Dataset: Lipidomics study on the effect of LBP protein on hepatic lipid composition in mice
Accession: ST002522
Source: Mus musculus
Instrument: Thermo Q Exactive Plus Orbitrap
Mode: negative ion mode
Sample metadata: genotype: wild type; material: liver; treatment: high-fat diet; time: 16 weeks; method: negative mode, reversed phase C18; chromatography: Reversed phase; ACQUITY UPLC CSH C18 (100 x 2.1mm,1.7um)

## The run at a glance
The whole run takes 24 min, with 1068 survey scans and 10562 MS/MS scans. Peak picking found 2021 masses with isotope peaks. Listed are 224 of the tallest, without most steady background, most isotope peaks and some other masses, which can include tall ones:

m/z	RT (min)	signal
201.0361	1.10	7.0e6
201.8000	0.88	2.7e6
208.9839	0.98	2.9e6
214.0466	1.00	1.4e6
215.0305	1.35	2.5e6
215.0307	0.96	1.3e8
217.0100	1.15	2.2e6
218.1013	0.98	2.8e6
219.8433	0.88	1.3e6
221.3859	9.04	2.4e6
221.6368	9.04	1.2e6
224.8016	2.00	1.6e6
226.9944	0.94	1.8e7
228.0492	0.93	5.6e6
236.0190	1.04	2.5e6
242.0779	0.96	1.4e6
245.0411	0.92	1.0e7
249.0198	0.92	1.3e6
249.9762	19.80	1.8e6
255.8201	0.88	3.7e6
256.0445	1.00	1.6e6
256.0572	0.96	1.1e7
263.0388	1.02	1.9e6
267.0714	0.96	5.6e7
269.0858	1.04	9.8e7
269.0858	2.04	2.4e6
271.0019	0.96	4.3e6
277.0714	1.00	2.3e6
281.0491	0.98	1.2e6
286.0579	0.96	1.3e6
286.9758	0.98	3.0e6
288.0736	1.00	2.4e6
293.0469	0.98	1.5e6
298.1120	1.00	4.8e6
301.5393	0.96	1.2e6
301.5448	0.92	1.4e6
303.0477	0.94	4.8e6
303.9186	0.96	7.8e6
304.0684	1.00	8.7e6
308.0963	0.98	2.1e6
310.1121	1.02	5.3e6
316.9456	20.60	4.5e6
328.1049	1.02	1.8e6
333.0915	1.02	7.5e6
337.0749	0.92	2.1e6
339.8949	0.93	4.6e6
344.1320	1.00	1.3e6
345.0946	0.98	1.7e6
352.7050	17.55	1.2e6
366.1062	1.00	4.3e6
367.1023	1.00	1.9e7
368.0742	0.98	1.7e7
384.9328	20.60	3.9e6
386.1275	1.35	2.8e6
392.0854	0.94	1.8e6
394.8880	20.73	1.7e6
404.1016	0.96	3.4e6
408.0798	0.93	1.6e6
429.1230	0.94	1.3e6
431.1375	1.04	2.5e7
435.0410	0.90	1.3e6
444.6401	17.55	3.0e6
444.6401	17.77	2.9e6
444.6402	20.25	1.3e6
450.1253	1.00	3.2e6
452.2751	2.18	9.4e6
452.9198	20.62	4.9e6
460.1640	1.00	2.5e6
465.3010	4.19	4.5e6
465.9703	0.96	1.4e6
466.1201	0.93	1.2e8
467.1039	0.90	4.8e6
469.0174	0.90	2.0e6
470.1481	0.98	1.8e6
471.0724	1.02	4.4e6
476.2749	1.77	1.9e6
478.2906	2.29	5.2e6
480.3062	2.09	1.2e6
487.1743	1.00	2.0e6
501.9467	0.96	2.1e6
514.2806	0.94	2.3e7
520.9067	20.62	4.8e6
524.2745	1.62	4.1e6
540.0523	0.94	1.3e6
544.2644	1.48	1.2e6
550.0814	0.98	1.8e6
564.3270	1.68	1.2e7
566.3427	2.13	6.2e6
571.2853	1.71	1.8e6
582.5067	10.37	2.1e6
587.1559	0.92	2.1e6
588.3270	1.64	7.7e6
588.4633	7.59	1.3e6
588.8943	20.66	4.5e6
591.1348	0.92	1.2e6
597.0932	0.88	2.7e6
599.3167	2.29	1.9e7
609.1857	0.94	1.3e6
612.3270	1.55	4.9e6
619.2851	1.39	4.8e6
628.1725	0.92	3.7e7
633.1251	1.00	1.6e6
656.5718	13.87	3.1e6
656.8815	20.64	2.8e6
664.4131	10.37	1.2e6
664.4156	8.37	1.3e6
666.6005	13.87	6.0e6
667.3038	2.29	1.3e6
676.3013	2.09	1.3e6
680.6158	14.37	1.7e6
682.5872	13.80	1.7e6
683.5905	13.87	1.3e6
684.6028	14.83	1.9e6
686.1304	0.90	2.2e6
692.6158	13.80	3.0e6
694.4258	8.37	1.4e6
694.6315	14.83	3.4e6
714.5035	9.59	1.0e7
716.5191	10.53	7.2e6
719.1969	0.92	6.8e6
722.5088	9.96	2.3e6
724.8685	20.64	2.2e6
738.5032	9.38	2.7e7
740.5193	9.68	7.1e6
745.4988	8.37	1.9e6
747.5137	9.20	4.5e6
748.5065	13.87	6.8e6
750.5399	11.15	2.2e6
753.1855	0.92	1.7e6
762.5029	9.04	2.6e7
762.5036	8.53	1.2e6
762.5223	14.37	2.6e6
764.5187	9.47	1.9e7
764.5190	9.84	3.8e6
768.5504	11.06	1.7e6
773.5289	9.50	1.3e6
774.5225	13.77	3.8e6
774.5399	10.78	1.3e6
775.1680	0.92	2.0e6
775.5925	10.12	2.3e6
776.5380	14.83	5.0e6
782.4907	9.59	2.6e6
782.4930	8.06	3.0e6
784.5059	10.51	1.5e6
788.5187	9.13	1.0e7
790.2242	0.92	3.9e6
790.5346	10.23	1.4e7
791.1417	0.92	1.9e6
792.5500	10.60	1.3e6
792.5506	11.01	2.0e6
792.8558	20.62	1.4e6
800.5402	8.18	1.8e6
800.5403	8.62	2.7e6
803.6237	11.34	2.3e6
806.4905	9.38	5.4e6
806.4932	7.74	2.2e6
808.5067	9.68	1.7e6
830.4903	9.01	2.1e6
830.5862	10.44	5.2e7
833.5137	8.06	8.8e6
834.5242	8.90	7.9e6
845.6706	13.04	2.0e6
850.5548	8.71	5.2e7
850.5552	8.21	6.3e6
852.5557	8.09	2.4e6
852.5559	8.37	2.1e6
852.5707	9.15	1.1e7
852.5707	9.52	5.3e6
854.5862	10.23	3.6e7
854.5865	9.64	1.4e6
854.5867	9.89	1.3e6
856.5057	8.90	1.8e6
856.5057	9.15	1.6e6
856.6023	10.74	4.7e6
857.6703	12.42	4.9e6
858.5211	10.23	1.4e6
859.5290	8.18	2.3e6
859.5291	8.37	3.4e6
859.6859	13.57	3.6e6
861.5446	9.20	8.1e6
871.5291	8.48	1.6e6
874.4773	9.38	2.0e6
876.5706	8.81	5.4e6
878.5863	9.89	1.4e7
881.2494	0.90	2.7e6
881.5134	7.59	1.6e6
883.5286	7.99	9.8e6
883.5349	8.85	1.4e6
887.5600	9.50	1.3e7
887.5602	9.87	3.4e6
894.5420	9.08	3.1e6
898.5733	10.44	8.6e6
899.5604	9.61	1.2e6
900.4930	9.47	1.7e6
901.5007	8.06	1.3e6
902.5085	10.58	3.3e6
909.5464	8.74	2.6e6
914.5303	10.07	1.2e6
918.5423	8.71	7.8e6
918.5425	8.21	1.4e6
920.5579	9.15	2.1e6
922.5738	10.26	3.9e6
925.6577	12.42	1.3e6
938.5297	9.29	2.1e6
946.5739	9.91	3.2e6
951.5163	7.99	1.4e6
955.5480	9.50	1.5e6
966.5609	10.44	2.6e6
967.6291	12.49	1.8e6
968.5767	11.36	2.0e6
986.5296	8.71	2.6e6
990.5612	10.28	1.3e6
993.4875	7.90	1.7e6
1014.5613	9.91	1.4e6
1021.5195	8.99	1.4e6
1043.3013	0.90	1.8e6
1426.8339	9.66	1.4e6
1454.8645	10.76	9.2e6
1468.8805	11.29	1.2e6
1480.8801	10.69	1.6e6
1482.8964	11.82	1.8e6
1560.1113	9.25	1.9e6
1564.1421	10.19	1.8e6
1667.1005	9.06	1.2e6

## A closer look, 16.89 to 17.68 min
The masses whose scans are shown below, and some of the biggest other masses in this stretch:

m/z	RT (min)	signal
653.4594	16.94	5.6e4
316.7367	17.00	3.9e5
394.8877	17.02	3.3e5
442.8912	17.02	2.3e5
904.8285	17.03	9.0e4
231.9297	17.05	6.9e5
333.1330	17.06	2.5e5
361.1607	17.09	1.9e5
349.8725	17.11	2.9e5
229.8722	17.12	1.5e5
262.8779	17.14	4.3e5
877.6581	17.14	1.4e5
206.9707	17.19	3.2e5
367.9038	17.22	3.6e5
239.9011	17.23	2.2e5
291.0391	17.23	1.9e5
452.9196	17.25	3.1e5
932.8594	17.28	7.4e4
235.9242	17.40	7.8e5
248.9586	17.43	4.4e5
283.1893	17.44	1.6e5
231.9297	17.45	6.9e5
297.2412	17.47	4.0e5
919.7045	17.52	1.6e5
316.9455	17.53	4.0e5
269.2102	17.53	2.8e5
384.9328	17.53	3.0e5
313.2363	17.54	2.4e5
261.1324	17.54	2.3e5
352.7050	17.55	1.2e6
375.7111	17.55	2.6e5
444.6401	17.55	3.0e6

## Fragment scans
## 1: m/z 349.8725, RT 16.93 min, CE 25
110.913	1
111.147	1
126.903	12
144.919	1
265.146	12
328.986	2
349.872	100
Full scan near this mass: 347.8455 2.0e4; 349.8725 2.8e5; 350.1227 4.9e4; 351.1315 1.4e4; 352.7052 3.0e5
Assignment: Reads as inorganic or metal-containing ion. A better scan would help confirm this.

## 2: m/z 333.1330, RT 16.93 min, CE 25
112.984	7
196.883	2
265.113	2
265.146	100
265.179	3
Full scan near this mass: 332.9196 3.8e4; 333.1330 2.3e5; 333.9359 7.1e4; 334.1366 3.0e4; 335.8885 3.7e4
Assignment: [M-H+HCOONa]- of C12H26O4S; a weak lead is Dodecyl sulfate, CCCCCCCCCCCCOS(=O)(=O)O or something close to it. This ion alone may not settle the call.
Peak assignments: 112.984: C2H2NaO4- | 265.146: C12H25O4S-

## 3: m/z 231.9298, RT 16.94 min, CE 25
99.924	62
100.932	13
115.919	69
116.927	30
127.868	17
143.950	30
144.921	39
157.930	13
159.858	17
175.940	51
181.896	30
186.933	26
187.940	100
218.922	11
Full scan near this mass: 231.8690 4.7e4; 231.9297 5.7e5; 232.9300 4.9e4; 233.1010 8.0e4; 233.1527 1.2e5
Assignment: Reads as inorganic or metal-containing ion.

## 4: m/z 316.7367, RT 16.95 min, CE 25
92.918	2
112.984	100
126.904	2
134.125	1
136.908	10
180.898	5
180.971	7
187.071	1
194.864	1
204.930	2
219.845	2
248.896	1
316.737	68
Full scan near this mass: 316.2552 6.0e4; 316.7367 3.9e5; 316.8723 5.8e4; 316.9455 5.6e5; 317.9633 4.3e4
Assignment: Reads as inorganic or metal-containing ion. The spectrum may be mixed.

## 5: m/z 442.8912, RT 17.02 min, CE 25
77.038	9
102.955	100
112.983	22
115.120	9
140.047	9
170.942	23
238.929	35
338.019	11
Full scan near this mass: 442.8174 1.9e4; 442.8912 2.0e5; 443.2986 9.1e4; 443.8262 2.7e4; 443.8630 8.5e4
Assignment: Reads as inorganic or metal-containing ion.

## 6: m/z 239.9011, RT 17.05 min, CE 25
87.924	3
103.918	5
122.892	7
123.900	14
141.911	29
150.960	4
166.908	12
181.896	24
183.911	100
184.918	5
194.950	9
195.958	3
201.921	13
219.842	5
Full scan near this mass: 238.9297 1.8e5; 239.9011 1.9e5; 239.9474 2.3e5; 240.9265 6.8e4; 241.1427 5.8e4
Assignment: Reads as inorganic or metal-containing ion. The spectrum may be mixed.

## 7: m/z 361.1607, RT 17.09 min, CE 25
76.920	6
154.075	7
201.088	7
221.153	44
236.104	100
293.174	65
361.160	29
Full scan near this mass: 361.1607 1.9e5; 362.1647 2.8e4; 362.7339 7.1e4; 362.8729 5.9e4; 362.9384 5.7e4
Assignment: C18H26NaO6-; most likely C17H26O4 as [M-H+HCOONa]-. No structure assigned. This ion alone may not settle the call.
Peak assignments: 201.088: C11H14NaO2- | 221.153: C14H21O2- | 236.104: C13H16O4-• | 293.174: C17H25O4- | 361.160: precursor

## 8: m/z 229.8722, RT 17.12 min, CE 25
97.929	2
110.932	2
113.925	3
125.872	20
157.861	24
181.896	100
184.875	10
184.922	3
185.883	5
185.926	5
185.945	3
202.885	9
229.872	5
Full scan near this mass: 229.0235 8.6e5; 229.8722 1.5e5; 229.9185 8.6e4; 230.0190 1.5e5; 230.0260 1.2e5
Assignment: Reads as inorganic or metal-containing ion. The spectrum may be mixed.

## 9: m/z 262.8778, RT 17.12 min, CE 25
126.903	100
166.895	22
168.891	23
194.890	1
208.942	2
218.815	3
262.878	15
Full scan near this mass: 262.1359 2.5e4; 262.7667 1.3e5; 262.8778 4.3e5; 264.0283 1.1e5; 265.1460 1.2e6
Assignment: Reads as inorganic or metal-containing ion.

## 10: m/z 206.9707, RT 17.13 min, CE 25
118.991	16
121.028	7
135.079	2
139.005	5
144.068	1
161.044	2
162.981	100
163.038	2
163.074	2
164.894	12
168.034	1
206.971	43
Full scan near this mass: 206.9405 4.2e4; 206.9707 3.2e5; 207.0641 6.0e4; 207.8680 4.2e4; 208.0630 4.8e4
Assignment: Reads as inorganic or metal-containing ion. A better scan would help confirm this.

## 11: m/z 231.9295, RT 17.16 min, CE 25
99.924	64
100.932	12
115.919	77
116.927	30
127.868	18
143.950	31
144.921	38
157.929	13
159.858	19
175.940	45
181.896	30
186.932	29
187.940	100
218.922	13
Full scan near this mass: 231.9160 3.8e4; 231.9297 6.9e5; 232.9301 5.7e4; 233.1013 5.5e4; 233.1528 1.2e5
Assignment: Reads as inorganic or metal-containing ion.

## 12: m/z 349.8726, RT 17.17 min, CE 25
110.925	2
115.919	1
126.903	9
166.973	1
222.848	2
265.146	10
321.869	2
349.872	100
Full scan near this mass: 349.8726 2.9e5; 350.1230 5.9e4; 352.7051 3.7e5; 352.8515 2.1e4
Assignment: Reads as inorganic or metal-containing ion.

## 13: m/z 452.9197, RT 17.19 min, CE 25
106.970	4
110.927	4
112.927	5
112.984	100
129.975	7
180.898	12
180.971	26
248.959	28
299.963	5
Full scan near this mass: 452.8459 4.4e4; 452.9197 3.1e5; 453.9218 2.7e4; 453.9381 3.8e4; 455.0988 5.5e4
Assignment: Reads as inorganic or metal-containing ion.

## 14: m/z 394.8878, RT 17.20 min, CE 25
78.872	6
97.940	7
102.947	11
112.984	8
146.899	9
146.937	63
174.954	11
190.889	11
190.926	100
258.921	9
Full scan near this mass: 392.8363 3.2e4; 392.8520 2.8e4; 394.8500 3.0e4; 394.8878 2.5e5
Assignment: Reads as inorganic or metal-containing ion.

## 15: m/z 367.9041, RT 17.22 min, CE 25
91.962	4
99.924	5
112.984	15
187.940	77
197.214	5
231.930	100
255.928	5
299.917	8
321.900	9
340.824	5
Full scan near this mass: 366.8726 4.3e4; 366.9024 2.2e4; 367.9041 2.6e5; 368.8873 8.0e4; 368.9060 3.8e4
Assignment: Reads as inorganic or metal-containing ion.

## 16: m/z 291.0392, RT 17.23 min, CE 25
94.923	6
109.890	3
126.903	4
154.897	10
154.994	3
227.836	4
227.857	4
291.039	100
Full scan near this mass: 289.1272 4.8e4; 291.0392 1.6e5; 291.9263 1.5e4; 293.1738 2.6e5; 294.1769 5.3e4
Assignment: Reads as inorganic or metal-containing ion.

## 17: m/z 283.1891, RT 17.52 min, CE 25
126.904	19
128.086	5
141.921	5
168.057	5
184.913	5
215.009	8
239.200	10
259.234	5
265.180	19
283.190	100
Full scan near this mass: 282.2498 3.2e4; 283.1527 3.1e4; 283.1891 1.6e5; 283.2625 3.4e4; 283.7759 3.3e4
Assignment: The ion is C16H27O4-. A better scan would help confirm this.

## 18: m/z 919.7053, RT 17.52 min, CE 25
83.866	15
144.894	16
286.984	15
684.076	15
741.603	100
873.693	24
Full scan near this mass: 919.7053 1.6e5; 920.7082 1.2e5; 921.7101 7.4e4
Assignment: Best ion formula, uncertain: C50H100N2O10P-. This ion alone may not settle the call.

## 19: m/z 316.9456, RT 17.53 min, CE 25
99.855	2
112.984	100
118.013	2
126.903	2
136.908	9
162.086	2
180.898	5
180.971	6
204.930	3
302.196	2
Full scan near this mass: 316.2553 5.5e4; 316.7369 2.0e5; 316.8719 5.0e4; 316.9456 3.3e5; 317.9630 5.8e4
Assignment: Reads as inorganic or metal-containing ion.

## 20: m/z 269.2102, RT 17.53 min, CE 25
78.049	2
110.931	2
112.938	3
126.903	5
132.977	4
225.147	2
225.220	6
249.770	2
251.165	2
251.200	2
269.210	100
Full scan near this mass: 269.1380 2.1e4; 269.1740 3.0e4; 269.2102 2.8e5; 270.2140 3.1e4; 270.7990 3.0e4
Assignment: Best ion formula, uncertain: C16H29O3-. A better scan would help confirm this.

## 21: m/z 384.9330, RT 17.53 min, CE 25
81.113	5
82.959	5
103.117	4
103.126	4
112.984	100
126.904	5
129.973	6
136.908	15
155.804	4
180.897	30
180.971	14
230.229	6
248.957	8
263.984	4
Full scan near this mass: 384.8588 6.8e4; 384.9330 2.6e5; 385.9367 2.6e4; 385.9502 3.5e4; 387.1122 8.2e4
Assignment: Reads as inorganic or metal-containing ion.

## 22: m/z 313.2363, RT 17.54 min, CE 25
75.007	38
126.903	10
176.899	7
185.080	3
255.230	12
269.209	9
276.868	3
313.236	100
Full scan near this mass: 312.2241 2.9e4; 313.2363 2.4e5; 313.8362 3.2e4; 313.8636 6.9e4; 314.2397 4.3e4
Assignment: Best ion formula, uncertain: C18H33O4-.

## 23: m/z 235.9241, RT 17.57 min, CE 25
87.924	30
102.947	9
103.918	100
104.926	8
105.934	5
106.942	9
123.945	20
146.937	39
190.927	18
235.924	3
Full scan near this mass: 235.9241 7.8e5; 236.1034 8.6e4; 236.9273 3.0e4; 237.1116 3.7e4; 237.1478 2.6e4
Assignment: Reads as inorganic or metal-containing ion.

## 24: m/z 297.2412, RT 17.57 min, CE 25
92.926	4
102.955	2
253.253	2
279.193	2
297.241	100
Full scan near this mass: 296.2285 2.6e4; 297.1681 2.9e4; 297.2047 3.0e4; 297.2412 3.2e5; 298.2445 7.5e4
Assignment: Best ion formula, uncertain: C18H33O3-.

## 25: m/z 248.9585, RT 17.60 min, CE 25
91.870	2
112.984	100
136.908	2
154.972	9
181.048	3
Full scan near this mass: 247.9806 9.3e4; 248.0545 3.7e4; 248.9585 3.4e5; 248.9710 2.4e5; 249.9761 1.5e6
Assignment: Reads as inorganic or metal-containing ion.

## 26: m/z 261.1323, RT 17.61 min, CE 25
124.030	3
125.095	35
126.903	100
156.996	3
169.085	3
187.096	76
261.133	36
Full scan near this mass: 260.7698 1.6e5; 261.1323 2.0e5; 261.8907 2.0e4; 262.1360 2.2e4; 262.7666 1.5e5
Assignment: Best ion formula, uncertain: C12H21O6-. A better scan would help confirm this.
Peak assignments: 125.095: C8H13O- | 187.096: C9H15O4- | 261.133: precursor

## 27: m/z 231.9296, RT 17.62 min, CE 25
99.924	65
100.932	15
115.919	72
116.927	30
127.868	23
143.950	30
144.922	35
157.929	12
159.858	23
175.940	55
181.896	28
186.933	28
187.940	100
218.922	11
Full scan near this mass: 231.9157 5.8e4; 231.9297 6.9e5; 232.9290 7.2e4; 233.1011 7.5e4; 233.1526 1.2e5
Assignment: Reads as inorganic or metal-containing ion.

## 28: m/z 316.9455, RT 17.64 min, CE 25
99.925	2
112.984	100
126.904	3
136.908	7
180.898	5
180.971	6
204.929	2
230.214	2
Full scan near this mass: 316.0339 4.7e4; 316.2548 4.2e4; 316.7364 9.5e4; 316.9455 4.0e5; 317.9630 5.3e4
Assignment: Reads as inorganic or metal-containing ion.

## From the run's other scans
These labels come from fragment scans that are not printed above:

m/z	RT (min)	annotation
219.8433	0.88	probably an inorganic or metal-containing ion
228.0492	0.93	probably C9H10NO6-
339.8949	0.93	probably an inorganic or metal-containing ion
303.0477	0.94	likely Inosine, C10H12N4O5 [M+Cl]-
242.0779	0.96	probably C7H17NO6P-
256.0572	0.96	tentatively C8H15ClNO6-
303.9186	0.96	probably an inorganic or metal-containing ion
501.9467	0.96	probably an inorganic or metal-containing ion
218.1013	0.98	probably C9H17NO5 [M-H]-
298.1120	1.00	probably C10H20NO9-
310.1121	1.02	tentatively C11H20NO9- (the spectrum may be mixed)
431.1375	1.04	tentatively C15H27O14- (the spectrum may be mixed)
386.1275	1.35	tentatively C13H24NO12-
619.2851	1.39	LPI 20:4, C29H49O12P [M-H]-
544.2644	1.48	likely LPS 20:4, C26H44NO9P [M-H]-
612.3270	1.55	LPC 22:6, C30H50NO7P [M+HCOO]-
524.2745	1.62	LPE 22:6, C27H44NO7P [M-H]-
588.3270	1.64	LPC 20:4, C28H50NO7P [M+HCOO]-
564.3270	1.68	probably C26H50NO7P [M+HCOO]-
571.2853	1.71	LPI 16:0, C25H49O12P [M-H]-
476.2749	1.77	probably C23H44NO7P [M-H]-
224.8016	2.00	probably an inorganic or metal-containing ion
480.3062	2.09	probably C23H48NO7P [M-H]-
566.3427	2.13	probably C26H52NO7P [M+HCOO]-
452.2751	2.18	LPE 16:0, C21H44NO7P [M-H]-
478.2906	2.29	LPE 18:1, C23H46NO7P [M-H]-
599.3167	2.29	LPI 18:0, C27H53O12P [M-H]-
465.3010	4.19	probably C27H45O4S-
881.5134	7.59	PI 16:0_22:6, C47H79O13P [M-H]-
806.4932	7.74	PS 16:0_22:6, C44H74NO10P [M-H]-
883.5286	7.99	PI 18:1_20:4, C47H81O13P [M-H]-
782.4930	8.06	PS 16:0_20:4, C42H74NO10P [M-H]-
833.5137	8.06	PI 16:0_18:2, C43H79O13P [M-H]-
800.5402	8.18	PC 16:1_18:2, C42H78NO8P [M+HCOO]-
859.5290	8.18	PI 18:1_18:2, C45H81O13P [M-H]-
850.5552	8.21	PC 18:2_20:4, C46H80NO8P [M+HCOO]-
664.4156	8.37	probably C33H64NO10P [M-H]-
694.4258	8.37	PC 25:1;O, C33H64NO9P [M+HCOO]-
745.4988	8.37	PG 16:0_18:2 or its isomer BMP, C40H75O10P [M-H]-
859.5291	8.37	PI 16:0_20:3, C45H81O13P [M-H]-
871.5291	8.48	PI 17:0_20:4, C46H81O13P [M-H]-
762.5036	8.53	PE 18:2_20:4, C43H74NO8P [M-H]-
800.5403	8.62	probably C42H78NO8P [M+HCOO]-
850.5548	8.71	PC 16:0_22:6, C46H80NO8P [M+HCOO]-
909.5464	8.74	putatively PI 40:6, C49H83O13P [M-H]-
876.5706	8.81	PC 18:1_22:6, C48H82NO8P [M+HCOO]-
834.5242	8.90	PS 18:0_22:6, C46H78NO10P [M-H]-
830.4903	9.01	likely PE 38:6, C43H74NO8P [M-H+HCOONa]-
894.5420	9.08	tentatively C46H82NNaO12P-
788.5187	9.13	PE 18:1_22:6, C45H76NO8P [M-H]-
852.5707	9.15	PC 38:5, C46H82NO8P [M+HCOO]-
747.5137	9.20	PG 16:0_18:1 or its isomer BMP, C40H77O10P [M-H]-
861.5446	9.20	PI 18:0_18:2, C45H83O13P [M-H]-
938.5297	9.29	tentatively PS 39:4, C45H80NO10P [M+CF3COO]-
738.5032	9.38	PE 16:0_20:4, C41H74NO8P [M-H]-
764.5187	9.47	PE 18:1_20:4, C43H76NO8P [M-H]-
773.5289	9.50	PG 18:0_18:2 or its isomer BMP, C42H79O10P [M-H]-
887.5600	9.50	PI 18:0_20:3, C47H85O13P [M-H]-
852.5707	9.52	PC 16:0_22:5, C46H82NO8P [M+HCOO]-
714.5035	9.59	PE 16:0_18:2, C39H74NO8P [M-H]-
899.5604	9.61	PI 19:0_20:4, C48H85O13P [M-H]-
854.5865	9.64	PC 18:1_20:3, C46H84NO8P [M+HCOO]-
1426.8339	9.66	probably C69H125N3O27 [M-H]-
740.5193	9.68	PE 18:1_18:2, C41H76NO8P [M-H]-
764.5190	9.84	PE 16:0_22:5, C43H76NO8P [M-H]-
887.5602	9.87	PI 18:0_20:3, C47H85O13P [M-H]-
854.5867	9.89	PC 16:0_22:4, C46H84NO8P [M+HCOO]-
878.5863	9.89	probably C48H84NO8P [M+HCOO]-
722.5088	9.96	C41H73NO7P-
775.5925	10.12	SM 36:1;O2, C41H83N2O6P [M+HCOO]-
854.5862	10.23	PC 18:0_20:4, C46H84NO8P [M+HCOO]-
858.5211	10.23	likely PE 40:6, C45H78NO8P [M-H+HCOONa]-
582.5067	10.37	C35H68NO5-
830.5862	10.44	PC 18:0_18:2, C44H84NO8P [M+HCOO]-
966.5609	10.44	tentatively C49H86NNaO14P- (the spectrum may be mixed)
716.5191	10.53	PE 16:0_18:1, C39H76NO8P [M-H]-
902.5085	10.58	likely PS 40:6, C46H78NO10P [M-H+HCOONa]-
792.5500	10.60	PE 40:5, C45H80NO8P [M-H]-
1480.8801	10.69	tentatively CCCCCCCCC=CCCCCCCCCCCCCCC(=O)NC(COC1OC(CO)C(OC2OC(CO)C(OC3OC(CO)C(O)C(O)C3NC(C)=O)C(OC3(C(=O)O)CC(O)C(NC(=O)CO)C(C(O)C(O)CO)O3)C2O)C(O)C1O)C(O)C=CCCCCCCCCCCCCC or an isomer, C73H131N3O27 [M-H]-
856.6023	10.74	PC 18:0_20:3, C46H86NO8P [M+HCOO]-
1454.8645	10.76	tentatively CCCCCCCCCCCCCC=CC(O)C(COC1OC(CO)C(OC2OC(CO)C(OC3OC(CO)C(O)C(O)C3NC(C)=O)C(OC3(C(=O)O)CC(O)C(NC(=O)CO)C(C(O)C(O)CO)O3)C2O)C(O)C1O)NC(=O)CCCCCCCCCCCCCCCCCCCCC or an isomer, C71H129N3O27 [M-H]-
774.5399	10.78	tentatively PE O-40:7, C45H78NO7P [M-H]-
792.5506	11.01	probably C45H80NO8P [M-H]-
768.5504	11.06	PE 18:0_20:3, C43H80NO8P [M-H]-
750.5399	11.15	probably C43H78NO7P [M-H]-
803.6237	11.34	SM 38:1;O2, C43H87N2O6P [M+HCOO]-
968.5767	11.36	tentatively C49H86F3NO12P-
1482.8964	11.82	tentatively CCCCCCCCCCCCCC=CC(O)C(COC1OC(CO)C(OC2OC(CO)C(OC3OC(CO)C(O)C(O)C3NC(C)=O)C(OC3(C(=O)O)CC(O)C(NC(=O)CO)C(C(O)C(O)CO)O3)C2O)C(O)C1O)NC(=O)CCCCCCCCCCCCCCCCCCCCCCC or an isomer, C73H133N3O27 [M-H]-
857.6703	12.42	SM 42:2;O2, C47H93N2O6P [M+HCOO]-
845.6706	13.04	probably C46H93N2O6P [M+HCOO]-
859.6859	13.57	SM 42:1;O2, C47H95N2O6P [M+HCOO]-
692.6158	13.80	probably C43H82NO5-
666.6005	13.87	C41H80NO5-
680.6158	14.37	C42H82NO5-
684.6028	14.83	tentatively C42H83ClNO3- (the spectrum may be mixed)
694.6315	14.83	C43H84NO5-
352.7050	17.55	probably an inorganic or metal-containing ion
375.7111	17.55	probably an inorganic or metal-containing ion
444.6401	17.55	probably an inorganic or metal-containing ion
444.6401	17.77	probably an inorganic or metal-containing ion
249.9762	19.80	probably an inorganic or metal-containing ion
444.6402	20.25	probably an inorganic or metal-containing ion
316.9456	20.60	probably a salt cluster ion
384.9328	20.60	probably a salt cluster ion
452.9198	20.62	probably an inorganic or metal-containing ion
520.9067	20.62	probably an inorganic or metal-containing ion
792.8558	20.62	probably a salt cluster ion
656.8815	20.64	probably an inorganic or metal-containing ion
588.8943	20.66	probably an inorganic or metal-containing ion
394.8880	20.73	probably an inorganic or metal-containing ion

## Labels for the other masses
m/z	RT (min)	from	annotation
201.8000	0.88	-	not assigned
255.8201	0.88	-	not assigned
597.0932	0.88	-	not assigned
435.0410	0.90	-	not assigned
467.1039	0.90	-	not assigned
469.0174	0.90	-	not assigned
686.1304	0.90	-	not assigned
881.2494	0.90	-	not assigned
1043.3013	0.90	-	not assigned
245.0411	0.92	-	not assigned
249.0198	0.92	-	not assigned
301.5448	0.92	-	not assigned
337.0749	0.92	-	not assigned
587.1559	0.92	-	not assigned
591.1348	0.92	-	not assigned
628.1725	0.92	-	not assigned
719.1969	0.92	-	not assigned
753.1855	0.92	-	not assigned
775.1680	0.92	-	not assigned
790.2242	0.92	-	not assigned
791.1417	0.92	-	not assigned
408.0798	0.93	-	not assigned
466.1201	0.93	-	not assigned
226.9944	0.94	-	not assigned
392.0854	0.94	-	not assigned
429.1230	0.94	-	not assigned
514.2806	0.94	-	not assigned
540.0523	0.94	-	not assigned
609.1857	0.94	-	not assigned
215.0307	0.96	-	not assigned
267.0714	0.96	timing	probably [M-H]- of the molecule that gives 303.0477 (likely Inosine)
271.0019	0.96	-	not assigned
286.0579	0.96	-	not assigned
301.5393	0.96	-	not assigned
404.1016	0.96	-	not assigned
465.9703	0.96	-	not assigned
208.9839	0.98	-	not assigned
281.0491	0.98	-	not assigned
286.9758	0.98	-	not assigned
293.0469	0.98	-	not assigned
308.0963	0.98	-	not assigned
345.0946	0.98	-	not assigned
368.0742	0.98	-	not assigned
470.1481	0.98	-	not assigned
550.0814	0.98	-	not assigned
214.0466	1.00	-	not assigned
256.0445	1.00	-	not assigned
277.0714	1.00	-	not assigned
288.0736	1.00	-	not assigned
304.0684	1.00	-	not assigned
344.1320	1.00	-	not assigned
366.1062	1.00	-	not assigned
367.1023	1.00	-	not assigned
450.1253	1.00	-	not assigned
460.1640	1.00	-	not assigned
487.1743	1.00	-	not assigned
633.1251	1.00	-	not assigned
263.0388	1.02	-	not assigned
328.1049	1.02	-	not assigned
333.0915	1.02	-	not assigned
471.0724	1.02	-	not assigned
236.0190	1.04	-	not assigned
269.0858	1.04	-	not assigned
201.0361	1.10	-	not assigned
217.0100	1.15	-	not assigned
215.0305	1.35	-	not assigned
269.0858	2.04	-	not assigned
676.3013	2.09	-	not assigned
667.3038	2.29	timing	probably [M-H+HCOONa]- of the molecule that gives 599.3167 (LPI 18:0)
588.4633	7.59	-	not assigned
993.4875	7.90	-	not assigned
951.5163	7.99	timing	probably [M-H+HCOONa]- of the molecule that gives 883.5286 (PI 18:1_20:4)
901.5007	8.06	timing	probably [M-H+HCOONa]- of the molecule that gives 833.5137 (PI 16:0_18:2)
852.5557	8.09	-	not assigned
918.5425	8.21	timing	probably [M+HCOO+HCOONa]- of the molecule that gives 850.5552 (PC 18:2_20:4)
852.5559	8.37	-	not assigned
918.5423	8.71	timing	probably [M+HCOO+HCOONa]- of the molecule that gives 850.5548 (PC 16:0_22:6)
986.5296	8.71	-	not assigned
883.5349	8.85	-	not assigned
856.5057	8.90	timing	probably [M+Na-2H]- of the molecule that gives 834.5242 (PS 18:0_22:6)
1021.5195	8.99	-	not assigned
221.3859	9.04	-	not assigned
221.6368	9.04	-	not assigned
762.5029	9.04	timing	probably [M-H]- of the molecule that gives 830.4903 (likely PE 38:6)
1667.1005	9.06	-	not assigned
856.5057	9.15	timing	probably [M-H+HCOONa]- of the molecule that gives 788.5187 (PE 18:1_22:6)
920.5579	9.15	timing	probably [M+HCOO+HCOONa]- of the molecule that gives 852.5707 (PC 38:5)
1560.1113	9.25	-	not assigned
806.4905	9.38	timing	probably [M-H+HCOONa]- of the molecule that gives 738.5032 (PE 16:0_20:4)
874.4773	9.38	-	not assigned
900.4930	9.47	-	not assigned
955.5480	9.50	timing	probably [M-H+HCOONa]- of the molecule that gives 887.5600 (PI 18:0_20:3)
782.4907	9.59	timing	probably [M-H+HCOONa]- of the molecule that gives 714.5035 (PE 16:0_18:2)
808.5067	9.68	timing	probably [M-H+HCOONa]- of the molecule that gives 740.5193 (PE 18:1_18:2)
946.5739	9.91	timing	probably [M+HCOO+HCOONa]- of the molecule that gives 878.5863 (C48H84NO8P)
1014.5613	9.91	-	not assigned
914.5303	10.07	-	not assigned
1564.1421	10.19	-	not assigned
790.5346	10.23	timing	probably [M-H]- of the molecule that gives 858.5211 (likely PE 40:6)
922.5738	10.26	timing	probably [M+HCOO+HCOONa]- of the molecule that gives 854.5862 (PC 18:0_20:4)
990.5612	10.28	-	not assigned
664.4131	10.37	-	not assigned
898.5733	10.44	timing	probably [M+HCOO+HCOONa]- of the molecule that gives 830.5862 (PC 18:0_18:2)
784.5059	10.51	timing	probably [M-H+HCOONa]- of the molecule that gives 716.5191 (PE 16:0_18:1)
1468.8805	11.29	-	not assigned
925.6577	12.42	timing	probably [M+HCOO+HCOONa]- of the molecule that gives 857.6703 (SM 42:2;O2)
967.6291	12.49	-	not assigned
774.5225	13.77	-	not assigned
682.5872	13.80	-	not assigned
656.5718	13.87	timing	probably [M+Cl]- of the molecule that gives 666.6005 (C40H79NO3)
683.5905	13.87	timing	probably [M+NO3]- of the molecule that gives 666.6005 (C40H79NO3)
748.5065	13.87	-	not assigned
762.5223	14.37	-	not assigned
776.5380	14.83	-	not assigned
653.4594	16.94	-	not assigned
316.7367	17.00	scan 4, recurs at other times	probably an inorganic or metal-containing ion (perhaps background, or a peak's tail)
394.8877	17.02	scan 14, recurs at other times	probably an inorganic or metal-containing ion (perhaps background, or a peak's tail)
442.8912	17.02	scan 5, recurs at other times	probably an inorganic or metal-containing ion (perhaps background, or a peak's tail)
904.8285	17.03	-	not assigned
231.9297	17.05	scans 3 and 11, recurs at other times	probably an inorganic or metal-containing ion (perhaps background, or a peak's tail)
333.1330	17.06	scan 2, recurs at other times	tentatively Dodecyl sulfate or an isomer, C12H26O4S [M-H+HCOONa]-, usually a lab contaminant (perhaps background, or a peak's tail)
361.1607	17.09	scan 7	probably C17H26O4 [M-H+HCOONa]-
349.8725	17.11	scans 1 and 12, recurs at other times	probably an inorganic or metal-containing ion (perhaps background, or a peak's tail)
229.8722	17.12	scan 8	probably an inorganic or metal-containing ion
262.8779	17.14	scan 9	probably an inorganic or metal-containing ion
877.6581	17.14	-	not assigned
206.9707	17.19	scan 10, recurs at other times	probably an inorganic or metal-containing ion (perhaps background, or a peak's tail)
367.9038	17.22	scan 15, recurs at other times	probably an inorganic or metal-containing ion (perhaps background, or a peak's tail)
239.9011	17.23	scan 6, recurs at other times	probably an inorganic or metal-containing ion (perhaps background, or a peak's tail)
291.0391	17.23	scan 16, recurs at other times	probably an inorganic or metal-containing ion (perhaps background, or a peak's tail)
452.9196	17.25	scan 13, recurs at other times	probably an inorganic or metal-containing ion (perhaps background, or a peak's tail)
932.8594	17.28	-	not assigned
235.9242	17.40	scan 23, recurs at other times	probably an inorganic or metal-containing ion (perhaps background, or a peak's tail)
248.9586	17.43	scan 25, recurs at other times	probably an inorganic or metal-containing ion (perhaps background, or a peak's tail)
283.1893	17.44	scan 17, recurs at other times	probably C16H27O4- (perhaps background, or a peak's tail)
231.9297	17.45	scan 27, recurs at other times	probably an inorganic or metal-containing ion (perhaps background, or a peak's tail)
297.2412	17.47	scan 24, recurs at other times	tentatively C18H33O3- (perhaps background, or a peak's tail)
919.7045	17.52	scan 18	tentatively C50H100N2O10P-
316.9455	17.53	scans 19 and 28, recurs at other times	probably an inorganic or metal-containing ion (perhaps background, or a peak's tail)
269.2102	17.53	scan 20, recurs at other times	tentatively C16H29O3- (perhaps background, or a peak's tail)
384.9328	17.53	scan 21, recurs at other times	probably an inorganic or metal-containing ion (perhaps background, or a peak's tail)
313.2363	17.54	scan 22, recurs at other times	tentatively C18H33O4- (perhaps background, or a peak's tail)
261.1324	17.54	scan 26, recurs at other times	tentatively C12H21O6- (perhaps background, or a peak's tail)
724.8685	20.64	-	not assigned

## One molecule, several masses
- At 0.94 min, 2 masses probably come from one molecule, likely Inosine (C10H12N4O5): 303.0477 [M+Cl]- and 267.0714 [M-H]-.
- At 2.29 min, 2 masses probably come from one molecule, LPI 18:0 (C27H53O12P): 599.3167 [M-H]- and 667.3038 [M-H+HCOONa]-.
- At 7.99 min, 2 masses probably come from one molecule, PI 18:1_20:4 (C47H81O13P): 883.5286 [M-H]- and 951.5163 [M-H+HCOONa]-.
- At 8.06 min, 2 masses probably come from one molecule, PI 16:0_18:2 (C43H79O13P): 833.5137 [M-H]- and 901.5007 [M-H+HCOONa]-.
- At 8.21 min, 2 masses probably come from one molecule, PC 18:2_20:4 (C46H80NO8P): 850.5552 [M+HCOO]- and 918.5425 [M+HCOO+HCOONa]-.
- At 8.71 min, 2 masses probably come from one molecule, PC 16:0_22:6 (C46H80NO8P): 850.5548 [M+HCOO]- and 918.5423 [M+HCOO+HCOONa]-.
- At 8.90 min, 2 masses probably come from one molecule, PS 18:0_22:6 (C46H78NO10P): 834.5242 [M-H]- and 856.5057 [M+Na-2H]-.
- At 9.01 min, 2 masses probably come from one molecule, likely PE 38:6 (C43H74NO8P): 830.4903 [M-H+HCOONa]- and 762.5029 [M-H]-.
- At 9.13 min, 2 masses probably come from one molecule, PE 18:1_22:6 (C45H76NO8P): 788.5187 [M-H]- and 856.5057 [M-H+HCOONa]-.
- At 9.15 min, 2 masses probably come from one molecule, PC 38:5 (C46H82NO8P): 852.5707 [M+HCOO]- and 920.5579 [M+HCOO+HCOONa]-.
- At 9.38 min, 2 masses probably come from one molecule, PE 16:0_20:4 (C41H74NO8P): 738.5032 [M-H]- and 806.4905 [M-H+HCOONa]-.
- At 9.50 min, 2 masses probably come from one molecule, PI 18:0_20:3 (C47H85O13P): 887.5600 [M-H]- and 955.5480 [M-H+HCOONa]-.
- At 9.59 min, 2 masses probably come from one molecule, PE 16:0_18:2 (C39H74NO8P): 714.5035 [M-H]- and 782.4907 [M-H+HCOONa]-.
- At 9.68 min, 2 masses probably come from one molecule, PE 18:1_18:2 (C41H76NO8P): 740.5193 [M-H]- and 808.5067 [M-H+HCOONa]-.
- At 9.89 min, 2 masses probably come from one molecule, C48H84NO8P: 878.5863 [M+HCOO]- and 946.5739 [M+HCOO+HCOONa]-.
- At 10.23 min, 2 masses probably come from one molecule, PC 18:0_20:4 (C46H84NO8P): 854.5862 [M+HCOO]- and 922.5738 [M+HCOO+HCOONa]-.
- At 10.23 min, 2 masses probably come from one molecule, likely PE 40:6 (C45H78NO8P): 858.5211 [M-H+HCOONa]- and 790.5346 [M-H]-.
- At 10.44 min, 2 masses probably come from one molecule, PC 18:0_18:2 (C44H84NO8P): 830.5862 [M+HCOO]- and 898.5733 [M+HCOO+HCOONa]-.
- At 10.53 min, 2 masses probably come from one molecule, PE 16:0_18:1 (C39H76NO8P): 716.5191 [M-H]- and 784.5059 [M-H+HCOONa]-.
- At 12.42 min, 2 masses probably come from one molecule, SM 42:2;O2 (C47H93N2O6P): 857.6703 [M+HCOO]- and 925.6577 [M+HCOO+HCOONa]-.
- At 13.87 min, 3 masses probably come from one molecule, C40H79NO3: 666.6005 [M+HCOO]-, 656.5718 [M+Cl]- and 683.5905 [M+NO3]-.